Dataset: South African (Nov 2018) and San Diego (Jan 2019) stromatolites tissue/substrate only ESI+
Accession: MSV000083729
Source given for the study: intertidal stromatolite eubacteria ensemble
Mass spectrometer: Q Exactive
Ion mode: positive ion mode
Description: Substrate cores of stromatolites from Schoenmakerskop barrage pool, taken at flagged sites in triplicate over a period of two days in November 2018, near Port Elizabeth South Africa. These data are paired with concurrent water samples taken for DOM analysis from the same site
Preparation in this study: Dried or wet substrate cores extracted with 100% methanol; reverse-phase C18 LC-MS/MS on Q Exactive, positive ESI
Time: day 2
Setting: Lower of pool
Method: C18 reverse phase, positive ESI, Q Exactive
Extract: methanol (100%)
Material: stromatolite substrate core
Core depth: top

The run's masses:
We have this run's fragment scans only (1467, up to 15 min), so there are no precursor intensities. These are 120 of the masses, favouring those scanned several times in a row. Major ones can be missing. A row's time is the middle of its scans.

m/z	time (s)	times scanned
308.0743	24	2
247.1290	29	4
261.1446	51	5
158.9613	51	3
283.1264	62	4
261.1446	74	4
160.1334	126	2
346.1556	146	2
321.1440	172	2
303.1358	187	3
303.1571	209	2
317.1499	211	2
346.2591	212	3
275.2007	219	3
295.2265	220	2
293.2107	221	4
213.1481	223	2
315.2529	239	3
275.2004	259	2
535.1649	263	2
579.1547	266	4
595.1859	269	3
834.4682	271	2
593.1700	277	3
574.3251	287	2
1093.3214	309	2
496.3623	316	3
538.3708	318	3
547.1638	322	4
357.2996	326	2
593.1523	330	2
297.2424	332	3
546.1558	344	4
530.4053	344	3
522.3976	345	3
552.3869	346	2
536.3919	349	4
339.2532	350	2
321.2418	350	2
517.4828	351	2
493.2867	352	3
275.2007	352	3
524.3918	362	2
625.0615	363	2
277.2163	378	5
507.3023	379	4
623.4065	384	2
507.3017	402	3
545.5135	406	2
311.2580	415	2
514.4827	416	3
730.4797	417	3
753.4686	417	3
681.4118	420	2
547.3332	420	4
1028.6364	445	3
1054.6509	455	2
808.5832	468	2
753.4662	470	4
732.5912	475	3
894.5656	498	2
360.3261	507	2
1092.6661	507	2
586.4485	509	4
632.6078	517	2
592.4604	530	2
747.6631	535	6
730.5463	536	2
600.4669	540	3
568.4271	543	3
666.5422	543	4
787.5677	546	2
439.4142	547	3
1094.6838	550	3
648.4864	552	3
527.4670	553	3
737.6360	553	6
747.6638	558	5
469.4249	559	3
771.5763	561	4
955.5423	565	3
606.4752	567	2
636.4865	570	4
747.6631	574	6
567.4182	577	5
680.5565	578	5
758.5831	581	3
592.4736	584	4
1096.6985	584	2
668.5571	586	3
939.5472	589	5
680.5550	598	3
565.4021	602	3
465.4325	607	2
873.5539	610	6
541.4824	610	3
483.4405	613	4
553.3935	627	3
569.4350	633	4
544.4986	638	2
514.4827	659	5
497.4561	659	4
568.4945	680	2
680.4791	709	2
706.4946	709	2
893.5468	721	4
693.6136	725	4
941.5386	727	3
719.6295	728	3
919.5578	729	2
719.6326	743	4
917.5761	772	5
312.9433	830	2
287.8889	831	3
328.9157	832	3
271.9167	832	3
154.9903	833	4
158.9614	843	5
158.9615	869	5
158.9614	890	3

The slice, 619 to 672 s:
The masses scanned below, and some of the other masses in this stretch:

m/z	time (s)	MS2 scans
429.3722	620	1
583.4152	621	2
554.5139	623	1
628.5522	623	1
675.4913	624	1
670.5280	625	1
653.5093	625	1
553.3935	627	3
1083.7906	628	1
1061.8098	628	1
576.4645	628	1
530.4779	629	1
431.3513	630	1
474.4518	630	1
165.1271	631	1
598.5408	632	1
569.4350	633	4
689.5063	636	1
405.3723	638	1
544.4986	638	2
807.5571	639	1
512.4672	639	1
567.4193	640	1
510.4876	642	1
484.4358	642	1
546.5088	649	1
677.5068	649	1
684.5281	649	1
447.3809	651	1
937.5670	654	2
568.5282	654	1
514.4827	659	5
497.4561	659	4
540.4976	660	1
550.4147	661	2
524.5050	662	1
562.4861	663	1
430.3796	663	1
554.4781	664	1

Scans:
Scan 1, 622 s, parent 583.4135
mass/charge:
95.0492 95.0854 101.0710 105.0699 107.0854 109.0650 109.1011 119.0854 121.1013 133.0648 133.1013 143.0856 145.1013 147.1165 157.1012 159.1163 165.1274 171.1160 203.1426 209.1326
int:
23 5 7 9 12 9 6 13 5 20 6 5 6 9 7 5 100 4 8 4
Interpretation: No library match. Formula candidates: C40H55O3+ 0.42. Small ions: 165.1274 C11H17O+, 157.1012 C12H13+, 147.1165 C11H15+, 145.1013 C11H13+, 133.1013 C10H13+, 121.1013 C9H13+, 119.0854 C9H11+, 109.1011 C8H13+, 109.0650 C7H9O+, 107.0854 C8H11+, 105.0699 C8H9+, 101.0710 C4H9N2O+, 95.0492 C6H7O+.

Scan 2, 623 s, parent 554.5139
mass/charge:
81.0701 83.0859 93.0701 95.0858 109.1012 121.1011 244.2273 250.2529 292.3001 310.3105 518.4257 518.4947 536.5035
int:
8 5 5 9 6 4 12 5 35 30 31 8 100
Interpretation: Tentatively the lipid Cer 34:1;O3 (C34H67NO4, [M+H]+).
Fragment ions:
  81.0701 C6H9+
  83.0859 C6H11+
  93.0701 C7H9+
  95.0858 C7H11+
  109.1012 C8H13+
  121.1011 C9H13+
  244.2273 C14H30NO2+
  250.2529 C17H32N+
  292.3001 C20H38N+
  310.3105 C20H40NO+
  518.4947 C34H64NO2+
  536.5035 C34H66NO3+

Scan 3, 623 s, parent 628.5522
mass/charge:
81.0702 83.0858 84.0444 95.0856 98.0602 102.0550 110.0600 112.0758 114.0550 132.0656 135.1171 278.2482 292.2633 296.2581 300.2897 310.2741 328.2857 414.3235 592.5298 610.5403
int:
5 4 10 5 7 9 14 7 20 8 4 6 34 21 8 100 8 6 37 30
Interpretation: Tentatively the lipid Cer 37:1;O5 (C37H73NO6, [M+H]+).
Fragment ions:
  81.0702 C6H9+
  83.0858 C6H11+
  84.0444 C4H6NO+
  95.0856 C7H11+
  98.0602 C5H8NO+
  102.0550 C4H8NO2+
  110.0600 C6H8NO+
  112.0758 C6H10NO+
  114.0550 C5H8NO2+
  132.0656 C5H10NO3+
  135.1171 C10H15+
  278.2482 C18H32NO+
  292.2633 C19H34NO+
  296.2581 C18H34NO2+
  300.2897 C18H38NO2+
  310.2741 C19H36NO2+
  592.5298 C37H70NO4+
  610.5403 C37H72NO5+

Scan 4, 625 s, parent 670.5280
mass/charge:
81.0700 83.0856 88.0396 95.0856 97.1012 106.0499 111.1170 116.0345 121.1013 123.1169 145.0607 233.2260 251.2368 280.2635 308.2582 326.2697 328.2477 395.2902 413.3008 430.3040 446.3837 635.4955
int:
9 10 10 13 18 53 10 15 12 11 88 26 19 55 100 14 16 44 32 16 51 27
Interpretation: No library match. Formula: undetermined. Small ions: 145.0607 C5H9N2O3+, 123.1169 C9H15+, 121.1013 C9H13+, 116.0345 C4H6NO3+, 111.1170 C8H15+, 106.0499 C3H8NO3+, 97.1012 C7H13+, 95.0856 C7H11+, 88.0396 C3H6NO2+, 83.0856 C6H11+, 81.0700 C6H9+.

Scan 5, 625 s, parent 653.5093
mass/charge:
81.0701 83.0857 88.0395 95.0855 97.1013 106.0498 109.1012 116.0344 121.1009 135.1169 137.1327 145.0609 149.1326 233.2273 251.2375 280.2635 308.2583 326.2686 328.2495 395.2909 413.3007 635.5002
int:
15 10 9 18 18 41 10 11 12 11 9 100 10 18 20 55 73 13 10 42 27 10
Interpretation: Tentatively CCCCCC=CCCCCCCCC(=O)OC(CCCCCCCC)CCCCCCCC(=O)NCC(=O)NC(CO)C(=O)O or a related isomer (C37H68N2O7, [M+H]+). Likely class: Carboxylic acids and derivatives.
Fragment ions:
  81.0701 C6H9+
  83.0857 C6H11+
  88.0395 C3H6NO2+
  95.0855 C7H11+
  97.1013 C7H13+
  106.0498 C3H8NO3+
  109.1012 C8H13+
  116.0344 C4H6NO3+
  121.1009 C9H13+
  135.1169 C10H15+
  137.1327 C10H17+
  145.0609 C5H9N2O3+
  149.1326 C11H17+
  251.2375 C17H31O+
  280.2635 C18H34NO+
  308.2583 C19H34NO2+
  326.2686 C19H36NO3+
  395.2909 C22H39N2O4+
  413.3007 C22H41N2O5+
  635.5002 C37H67N2O6+

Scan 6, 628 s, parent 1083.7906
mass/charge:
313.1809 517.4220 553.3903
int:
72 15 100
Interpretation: Tentative composition C60H116NaO10S2+. Another ion of the same compound would help confirm this. Some main peaks are unassigned, so the spectrum may be mixed.

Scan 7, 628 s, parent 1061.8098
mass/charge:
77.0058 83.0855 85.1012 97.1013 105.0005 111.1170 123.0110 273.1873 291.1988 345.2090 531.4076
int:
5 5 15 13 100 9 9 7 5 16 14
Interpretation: Tentative composition C60H117O10S2+.
Fragment ions:
  77.0058 C2H5OS+
  83.0855 C6H11+
  85.1012 C6H13+
  97.1013 C7H13+
  105.0005 C3H5O2S+
  111.1170 C8H15+
  123.0110 C3H7O3S+
  273.1873 C15H29O2S+
  291.1988 C15H31O3S+
  345.2090 C18H33O4S+

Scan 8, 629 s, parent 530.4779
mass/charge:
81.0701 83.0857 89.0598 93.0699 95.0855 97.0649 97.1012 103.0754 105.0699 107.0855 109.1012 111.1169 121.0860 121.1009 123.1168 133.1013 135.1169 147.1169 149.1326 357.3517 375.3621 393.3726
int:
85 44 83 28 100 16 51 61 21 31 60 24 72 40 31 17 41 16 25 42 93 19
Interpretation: C31H64NO5+; most likely C31H60O5 as [M+NH4]+. No structure assigned.
Fragment ions:
  81.0701 C6H9+
  83.0857 C6H11+
  93.0699 C7H9+
  95.0855 C7H11+
  97.0649 C6H9O+
  97.1012 C7H13+
  103.0754 C5H11O2+
  105.0699 C8H9+
  107.0855 C8H11+
  109.1012 C8H13+
  111.1169 C8H15+
  121.0860 C5H13O3+
  121.1009 C9H13+
  123.1168 C9H15+
  133.1013 C10H13+
  135.1169 C10H15+
  147.1169 C11H15+
  149.1326 C11H17+

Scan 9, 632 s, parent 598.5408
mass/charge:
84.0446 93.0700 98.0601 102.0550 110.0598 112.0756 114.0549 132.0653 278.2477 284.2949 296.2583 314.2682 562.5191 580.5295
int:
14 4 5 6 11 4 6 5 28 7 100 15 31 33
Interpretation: Tentatively the lipid Cer 36:1;O4 (C36H71NO5, [M+H]+).
Fragment ions:
  84.0446 C4H6NO+
  93.0700 C7H9+
  98.0601 C5H8NO+
  102.0550 C4H8NO2+
  110.0598 C6H8NO+
  112.0756 C6H10NO+
  114.0549 C5H8NO2+
  132.0653 C5H10NO3+
  278.2477 C18H32NO+
  284.2949 C18H38NO+
  296.2583 C18H34NO2+
  314.2682 C18H36NO3+
  562.5191 C36H68NO3+
  580.5295 C36H70NO4+

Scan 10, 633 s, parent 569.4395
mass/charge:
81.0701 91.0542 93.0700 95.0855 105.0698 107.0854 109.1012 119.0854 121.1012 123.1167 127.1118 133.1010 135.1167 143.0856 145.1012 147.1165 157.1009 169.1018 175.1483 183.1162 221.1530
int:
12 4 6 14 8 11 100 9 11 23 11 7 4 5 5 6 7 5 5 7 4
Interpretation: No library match. Formula candidates: C33H61O7+ 0.37. Small ions: 157.1009 C12H13+, 147.1165 C11H15+, 145.1012 C11H13+, 133.1010 C10H13+, 127.1118 C8H15O+, 123.1167 C9H15+, 121.1012 C9H13+, 119.0854 C9H11+, 109.1012 C8H13+, 107.0854 C8H11+, 105.0698 C8H9+, 95.0855 C7H11+, 93.0700 C7H9+, 81.0701 C6H9+.

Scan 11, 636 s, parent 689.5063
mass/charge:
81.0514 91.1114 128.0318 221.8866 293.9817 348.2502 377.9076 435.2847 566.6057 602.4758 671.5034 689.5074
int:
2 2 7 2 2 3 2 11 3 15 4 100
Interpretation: C38H70N2NaO7+; most likely C38H70N2O7 as [M+Na]+. No structure assigned. Likely class: Carboxylic acids and derivatives. A better scan would help confirm this.
Chance of each structure for C38H70N2O7 [M+Na]+:
  0.22 CCCCCCC=CCCCCCCCC(=O)OC(CCCCCCCC)CCCCCCCC(=O)NCC(=O)NC(CO)C(=O)O
  0.04 CC(C)CCCCCCCCC=CCCC(=O)OC(CCCCCCCCCCCC(C)C)CC(=O)NCC(=O)NC(CO)C(=O)O (in silico)
  0.74 other
Fragment ions:
  128.0318 C3H7NNaO3+
  348.2502 C19H35NNaO3+
  435.2847 C24H39N2O5+
  689.5074 C38H70N2NaO7+ precursor

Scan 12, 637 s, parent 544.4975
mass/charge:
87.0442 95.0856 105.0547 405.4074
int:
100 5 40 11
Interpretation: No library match. Formula: undetermined. Small ions: 105.0547 C4H9O3+, 95.0856 C7H11+, 87.0442 C4H7O2+.

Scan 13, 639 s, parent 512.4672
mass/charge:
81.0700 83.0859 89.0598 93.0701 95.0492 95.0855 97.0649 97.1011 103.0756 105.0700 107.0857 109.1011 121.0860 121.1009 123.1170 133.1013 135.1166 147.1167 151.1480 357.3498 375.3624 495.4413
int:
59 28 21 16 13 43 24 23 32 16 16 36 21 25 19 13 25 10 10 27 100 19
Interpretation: C31H62NO4+; most likely C31H58O4 as [M+NH4]+. No structure assigned.
Fragment ions:
  81.0700 C6H9+
  83.0859 C6H11+
  93.0701 C7H9+
  95.0492 C6H7O+
  95.0855 C7H11+
  97.0649 C6H9O+
  97.1011 C7H13+
  103.0756 C5H11O2+
  105.0700 C8H9+
  107.0857 C8H11+
  109.1011 C8H13+
  121.0860 C5H13O3+
  121.1009 C9H13+
  123.1170 C9H15+
  133.1013 C10H13+
  135.1166 C10H15+
  147.1167 C11H15+
  151.1480 C11H19+
  495.4413 C31H59O4+

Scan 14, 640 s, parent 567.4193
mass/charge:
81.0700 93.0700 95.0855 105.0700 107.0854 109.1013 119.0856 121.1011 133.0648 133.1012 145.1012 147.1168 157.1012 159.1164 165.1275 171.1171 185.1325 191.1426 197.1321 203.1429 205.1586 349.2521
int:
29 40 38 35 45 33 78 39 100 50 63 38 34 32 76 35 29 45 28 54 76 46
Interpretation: C40H55O2+; most likely C40H54O2 as [M+H]+. No structure assigned. Likely class: Prenol lipids.
Chance of each structure for C40H54O2 [M+H]+:
  0.17 3'-Hydroxyechinenone, CC(C=CC=C(C)C=CC1=C(C)CC(O)CC1(C)C)=CC=CC=C(C)C=CC=C(C)C=CC1=C(C)C(=O)CCC1(C)C
  0.10 4'-hydroxyechinenone, CC(C=CC=C(C)C=CC1=C(C)C(=O)CCC1(C)C)=CC=CC=C(C)C=CC=C(C)C=CC1=C(C)C(O)CCC1(C)C
  0.04 CC(C=CC=C(C)C=CC1=C(C)C(=O)CCC1(C)C)=CC=CC=C(C)C=CC=C(C)C=CC1=C(C)CCC(O)C1(C)C
  0.69 other
Fragment ions:
  81.0700 C6H9+
  93.0700 C7H9+
  95.0855 C7H11+
  105.0700 C8H9+
  107.0854 C8H11+
  109.1013 C8H13+
  119.0856 C9H11+
  121.1011 C9H13+
  133.0648 C9H9O+
  133.1012 C10H13+
  145.1012 C11H13+
  147.1168 C11H15+
  157.1012 C12H13+
  159.1164 C12H15+
  165.1275 C11H17O+
  171.1171 C13H15+
  185.1325 C14H17+
  191.1426 C13H19O+
  197.1321 C15H17+
  203.1429 C14H19O+
  205.1586 C14H21O+
  349.2521 C25H33O+

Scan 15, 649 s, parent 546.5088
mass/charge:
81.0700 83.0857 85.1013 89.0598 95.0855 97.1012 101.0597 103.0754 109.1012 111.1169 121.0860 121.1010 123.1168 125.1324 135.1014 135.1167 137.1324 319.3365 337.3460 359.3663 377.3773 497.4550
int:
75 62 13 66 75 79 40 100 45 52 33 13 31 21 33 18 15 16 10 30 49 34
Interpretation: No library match. Formula candidates: C32H68NO5+ 0.67. Top candidate: [M+NH4]+ of C32H64O5. Under C32H68NO5+: assigned ions: 497.4550 C31H61O4+, 137.1324 C10H17+, 135.1167 C10H15+, 135.1014 C6H15O3+, 125.1324 C9H17+, 123.1168 C9H15+, 121.1010 C9H13+, 121.0860 C5H13O3+, 111.1169 C8H15+, 109.1012 C8H13+, 103.0754 C5H11O2+, 101.0597 C5H9O2+, 97.1012 C7H13+, 95.0855 C7H11+, 85.1013 C6H13+, 83.0857 C6H11+, 81.0700 C6H9+.

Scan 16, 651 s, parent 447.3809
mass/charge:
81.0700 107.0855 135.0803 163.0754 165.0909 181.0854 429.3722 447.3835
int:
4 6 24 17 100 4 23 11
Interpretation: Tentatively Tocopherylquinone, CC1=C(C)C(=O)C(CCC(C)(O)CCCC(C)CCCC(C)CCCC(C)C)=C(C)C1=O or a related isomer (C29H50O3, [M+H]+). Likely class: Prenol lipids.
Fragment ions:
  81.0700 C6H9+
  107.0855 C8H11+
  135.0803 C9H11O+
  163.0754 C10H11O2+
  165.0909 C10H13O2+
  181.0854 C10H13O3+
  429.3722 C29H49O2+
  447.3835 C29H51O3+ precursor

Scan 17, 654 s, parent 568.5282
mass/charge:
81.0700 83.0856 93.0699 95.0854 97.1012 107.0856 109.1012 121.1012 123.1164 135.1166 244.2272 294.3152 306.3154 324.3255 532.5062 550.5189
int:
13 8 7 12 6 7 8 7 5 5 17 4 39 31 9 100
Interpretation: Tentatively the lipid Cer 35:1;O3 (C35H69NO4, [M+H]+).
Fragment ions:
  81.0700 C6H9+
  83.0856 C6H11+
  93.0699 C7H9+
  95.0854 C7H11+
  97.1012 C7H13+
  107.0856 C8H11+
  109.1012 C8H13+
  121.1012 C9H13+
  123.1164 C9H15+
  135.1166 C10H15+
  244.2272 C14H30NO2+
  294.3152 C20H40N+
  306.3154 C21H40N+
  324.3255 C21H42NO+
  550.5189 C35H68NO3+

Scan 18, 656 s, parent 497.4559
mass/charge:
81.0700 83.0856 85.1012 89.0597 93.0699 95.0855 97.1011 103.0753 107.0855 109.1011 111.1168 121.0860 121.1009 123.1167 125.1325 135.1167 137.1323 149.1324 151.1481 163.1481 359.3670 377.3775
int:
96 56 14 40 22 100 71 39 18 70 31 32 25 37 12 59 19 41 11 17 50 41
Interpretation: Tentative composition C31H61O4+.
Fragment ions:
  81.0700 C6H9+
  83.0856 C6H11+
  85.1012 C6H13+
  93.0699 C7H9+
  95.0855 C7H11+
  97.1011 C7H13+
  103.0753 C5H11O2+
  107.0855 C8H11+
  109.1011 C8H13+
  111.1168 C8H15+
  121.0860 C5H13O3+
  121.1009 C9H13+
  123.1167 C9H15+
  125.1325 C9H17+
  135.1167 C10H15+
  137.1323 C10H17+
  149.1324 C11H17+
  151.1481 C11H19+
  163.1481 C12H19+
  377.3775 C26H49O+

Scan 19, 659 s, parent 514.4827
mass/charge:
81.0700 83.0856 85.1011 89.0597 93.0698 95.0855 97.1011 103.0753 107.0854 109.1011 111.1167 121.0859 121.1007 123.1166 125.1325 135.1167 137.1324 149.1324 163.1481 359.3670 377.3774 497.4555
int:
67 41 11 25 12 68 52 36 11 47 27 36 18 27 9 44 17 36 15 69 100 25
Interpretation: Tentative composition C31H64NO4+.
Fragment ions:
  81.0700 C6H9+
  83.0856 C6H11+
  85.1011 C6H13+
  93.0698 C7H9+
  95.0855 C7H11+
  97.1011 C7H13+
  103.0753 C5H11O2+
  107.0854 C8H11+
  109.1011 C8H13+
  111.1167 C8H15+
  121.0859 C5H13O3+
  121.1007 C9H13+
  123.1166 C9H15+
  125.1325 C9H17+
  135.1167 C10H15+
  137.1324 C10H17+
  149.1324 C11H17+
  163.1481 C12H19+
  497.4555 C31H61O4+

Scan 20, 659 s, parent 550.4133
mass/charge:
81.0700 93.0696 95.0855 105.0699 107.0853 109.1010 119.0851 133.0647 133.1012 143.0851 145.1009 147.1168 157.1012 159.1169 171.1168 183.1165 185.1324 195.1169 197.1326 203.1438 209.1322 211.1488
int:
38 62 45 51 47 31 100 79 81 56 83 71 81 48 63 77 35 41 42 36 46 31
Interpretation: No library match. Formula candidates: C29H60NO6S+ 0.23. Small ions: 171.1168 C13H15+, 159.1169 C12H15+, 157.1012 C12H13+, 147.1168 C11H15+, 145.1009 C11H13+, 143.0851 C11H11+, 133.1012 C10H13+, 119.0851 C9H11+, 109.1010 C8H13+, 107.0853 C8H11+, 105.0699 C8H9+, 95.0855 C7H11+, 93.0696 C7H9+, 81.0700 C6H9+.

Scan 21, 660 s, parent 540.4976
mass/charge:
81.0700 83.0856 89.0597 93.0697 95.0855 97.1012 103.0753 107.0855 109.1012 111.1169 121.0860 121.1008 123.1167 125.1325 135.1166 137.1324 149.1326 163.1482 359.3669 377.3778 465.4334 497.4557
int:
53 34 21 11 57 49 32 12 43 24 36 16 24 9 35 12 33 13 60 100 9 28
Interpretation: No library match. Formula candidates: C33H66NO4+ 0.80. Under C33H66NO4+: fragment formulas: 497.4557 C31H61O4+, 377.3778 C26H49O+, 163.1482 C12H19+, 149.1326 C11H17+, 137.1324 C10H17+, 135.1166 C10H15+, 125.1325 C9H17+, 123.1167 C9H15+, 121.1008 C9H13+, 121.0860 C5H13O3+, 111.1169 C8H15+, 109.1012 C8H13+, 107.0855 C8H11+, 103.0753 C5H11O2+, 97.1012 C7H13+, 95.0855 C7H11+, 93.0697 C7H9+, 83.0856 C6H11+, 81.0700 C6H9+.

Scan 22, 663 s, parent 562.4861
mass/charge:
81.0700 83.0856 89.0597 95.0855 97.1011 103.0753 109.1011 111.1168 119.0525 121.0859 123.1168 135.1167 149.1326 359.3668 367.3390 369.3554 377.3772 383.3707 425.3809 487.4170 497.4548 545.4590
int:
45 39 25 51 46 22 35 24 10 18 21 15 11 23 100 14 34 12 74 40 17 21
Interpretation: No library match. Formula candidates: C32H68NO4S+ 0.10. Neutral losses: NH3 to 545.4590. Small ions: 149.1326 C11H17+, 135.1167 C10H15+, 123.1168 C9H15+, 121.0859 C5H13O3+, 111.1168 C8H15+, 109.1011 C8H13+, 103.0753 C5H11O2+, 97.1011 C7H13+, 95.0855 C7H11+, 89.0597 C4H9O2+, 83.0856 C6H11+, 81.0700 C6H9+. Commonly read as 89.0597 (polyethylene glycol unit), though other structures fit.

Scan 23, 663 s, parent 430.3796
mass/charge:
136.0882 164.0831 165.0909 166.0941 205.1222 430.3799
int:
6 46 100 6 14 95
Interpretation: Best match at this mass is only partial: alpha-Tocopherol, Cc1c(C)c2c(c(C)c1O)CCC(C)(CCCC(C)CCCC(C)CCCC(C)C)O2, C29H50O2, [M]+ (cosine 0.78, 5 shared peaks). Formula: undetermined.

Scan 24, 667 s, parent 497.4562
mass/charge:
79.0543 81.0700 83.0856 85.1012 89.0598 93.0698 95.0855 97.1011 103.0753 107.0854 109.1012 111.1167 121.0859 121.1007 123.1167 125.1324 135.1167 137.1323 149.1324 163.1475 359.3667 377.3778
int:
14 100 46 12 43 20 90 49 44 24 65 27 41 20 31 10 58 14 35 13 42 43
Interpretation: Tentative composition C31H61O4+.
Fragment ions:
  79.0543 C6H7+
  81.0700 C6H9+
  83.0856 C6H11+
  85.1012 C6H13+
  93.0698 C7H9+
  95.0855 C7H11+
  97.1011 C7H13+
  103.0753 C5H11O2+
  107.0854 C8H11+
  109.1012 C8H13+
  111.1167 C8H15+
  121.0859 C5H13O3+
  121.1007 C9H13+
  123.1167 C9H15+
  125.1324 C9H17+
  135.1167 C10H15+
  137.1323 C10H17+
  149.1324 C11H17+
  163.1475 C12H19+
  377.3778 C26H49O+

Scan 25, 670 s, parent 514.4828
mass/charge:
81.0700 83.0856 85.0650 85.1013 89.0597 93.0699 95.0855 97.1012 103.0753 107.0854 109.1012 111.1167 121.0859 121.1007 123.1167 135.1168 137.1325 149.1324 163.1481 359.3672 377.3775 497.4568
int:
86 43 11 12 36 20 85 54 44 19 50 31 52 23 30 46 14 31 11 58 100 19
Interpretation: Tentative composition C31H64NO4+.
Fragment ions:
  81.0700 C6H9+
  83.0856 C6H11+
  85.0650 C5H9O+
  85.1013 C6H13+
  93.0699 C7H9+
  95.0855 C7H11+
  97.1012 C7H13+
  103.0753 C5H11O2+
  107.0854 C8H11+
  109.1012 C8H13+
  111.1167 C8H15+
  121.0859 C5H13O3+
  121.1007 C9H13+
  123.1167 C9H15+
  135.1168 C10H15+
  137.1325 C10H17+
  149.1324 C11H17+
  163.1481 C12H19+
  497.4568 C31H61O4+

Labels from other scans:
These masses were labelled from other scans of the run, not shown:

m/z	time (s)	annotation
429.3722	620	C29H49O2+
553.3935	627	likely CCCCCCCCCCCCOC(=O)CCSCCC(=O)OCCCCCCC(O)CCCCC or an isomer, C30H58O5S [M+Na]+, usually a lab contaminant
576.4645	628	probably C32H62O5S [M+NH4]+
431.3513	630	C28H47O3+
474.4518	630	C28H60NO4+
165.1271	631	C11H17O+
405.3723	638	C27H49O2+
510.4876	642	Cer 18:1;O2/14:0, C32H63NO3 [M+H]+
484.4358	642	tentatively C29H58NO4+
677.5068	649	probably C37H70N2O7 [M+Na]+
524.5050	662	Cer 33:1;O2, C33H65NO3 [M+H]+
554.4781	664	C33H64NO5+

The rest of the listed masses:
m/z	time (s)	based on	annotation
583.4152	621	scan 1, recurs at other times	not assigned (perhaps background, or a peak's tail)
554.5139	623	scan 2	tentatively Cer 34:1;O3, C34H67NO4 [M+H]+
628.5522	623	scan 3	tentatively Cer 37:1;O5, C37H73NO6 [M+H]+
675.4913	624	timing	probably [M+Na]+ of the molecule that gives 653.5093 (C37H68N2O7)
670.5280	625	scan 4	not assigned
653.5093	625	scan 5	tentatively CCCCCC=CCCCCCCCC(=O)OC(CCCCCCCC)CCCCCCCC(=O)NCC(=O)NC(CO)C(=O)O or an isomer, C37H68N2O7 [M+H]+
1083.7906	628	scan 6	tentatively C60H116NaO10S2+ (the spectrum may be mixed)
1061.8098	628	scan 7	tentatively C60H117O10S2+
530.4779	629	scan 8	probably C31H60O5 [M+NH4]+
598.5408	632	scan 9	tentatively Cer 36:1;O4, C36H71NO5 [M+H]+
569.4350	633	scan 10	not assigned
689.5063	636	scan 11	probably C38H70N2O7 [M+Na]+
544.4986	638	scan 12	not assigned
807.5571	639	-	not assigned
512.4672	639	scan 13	probably C31H58O4 [M+NH4]+
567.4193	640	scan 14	probably C40H54O2 [M+H]+
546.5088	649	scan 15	not assigned
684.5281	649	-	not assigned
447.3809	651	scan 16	tentatively Tocopherylquinone or an isomer, C29H50O3 [M+H]+
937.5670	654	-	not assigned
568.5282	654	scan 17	tentatively Cer 35:1;O3, C35H69NO4 [M+H]+
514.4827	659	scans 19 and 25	tentatively C31H64NO4+
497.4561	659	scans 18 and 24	tentatively C31H61O4+
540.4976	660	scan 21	not assigned
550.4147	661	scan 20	not assigned
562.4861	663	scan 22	not assigned
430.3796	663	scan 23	not assigned

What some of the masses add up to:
- At 625 s, 2 masses probably come from one molecule, tentatively CCCCCC=CCCCCCCCC(=O)OC(CCCCCCCC)CCCCCCCC(=O)NCC(=O)NC(CO)C(=O)O or an isomer (C37H68N2O7): 653.5093 [M+H]+ and 675.4913 [M+Na]+.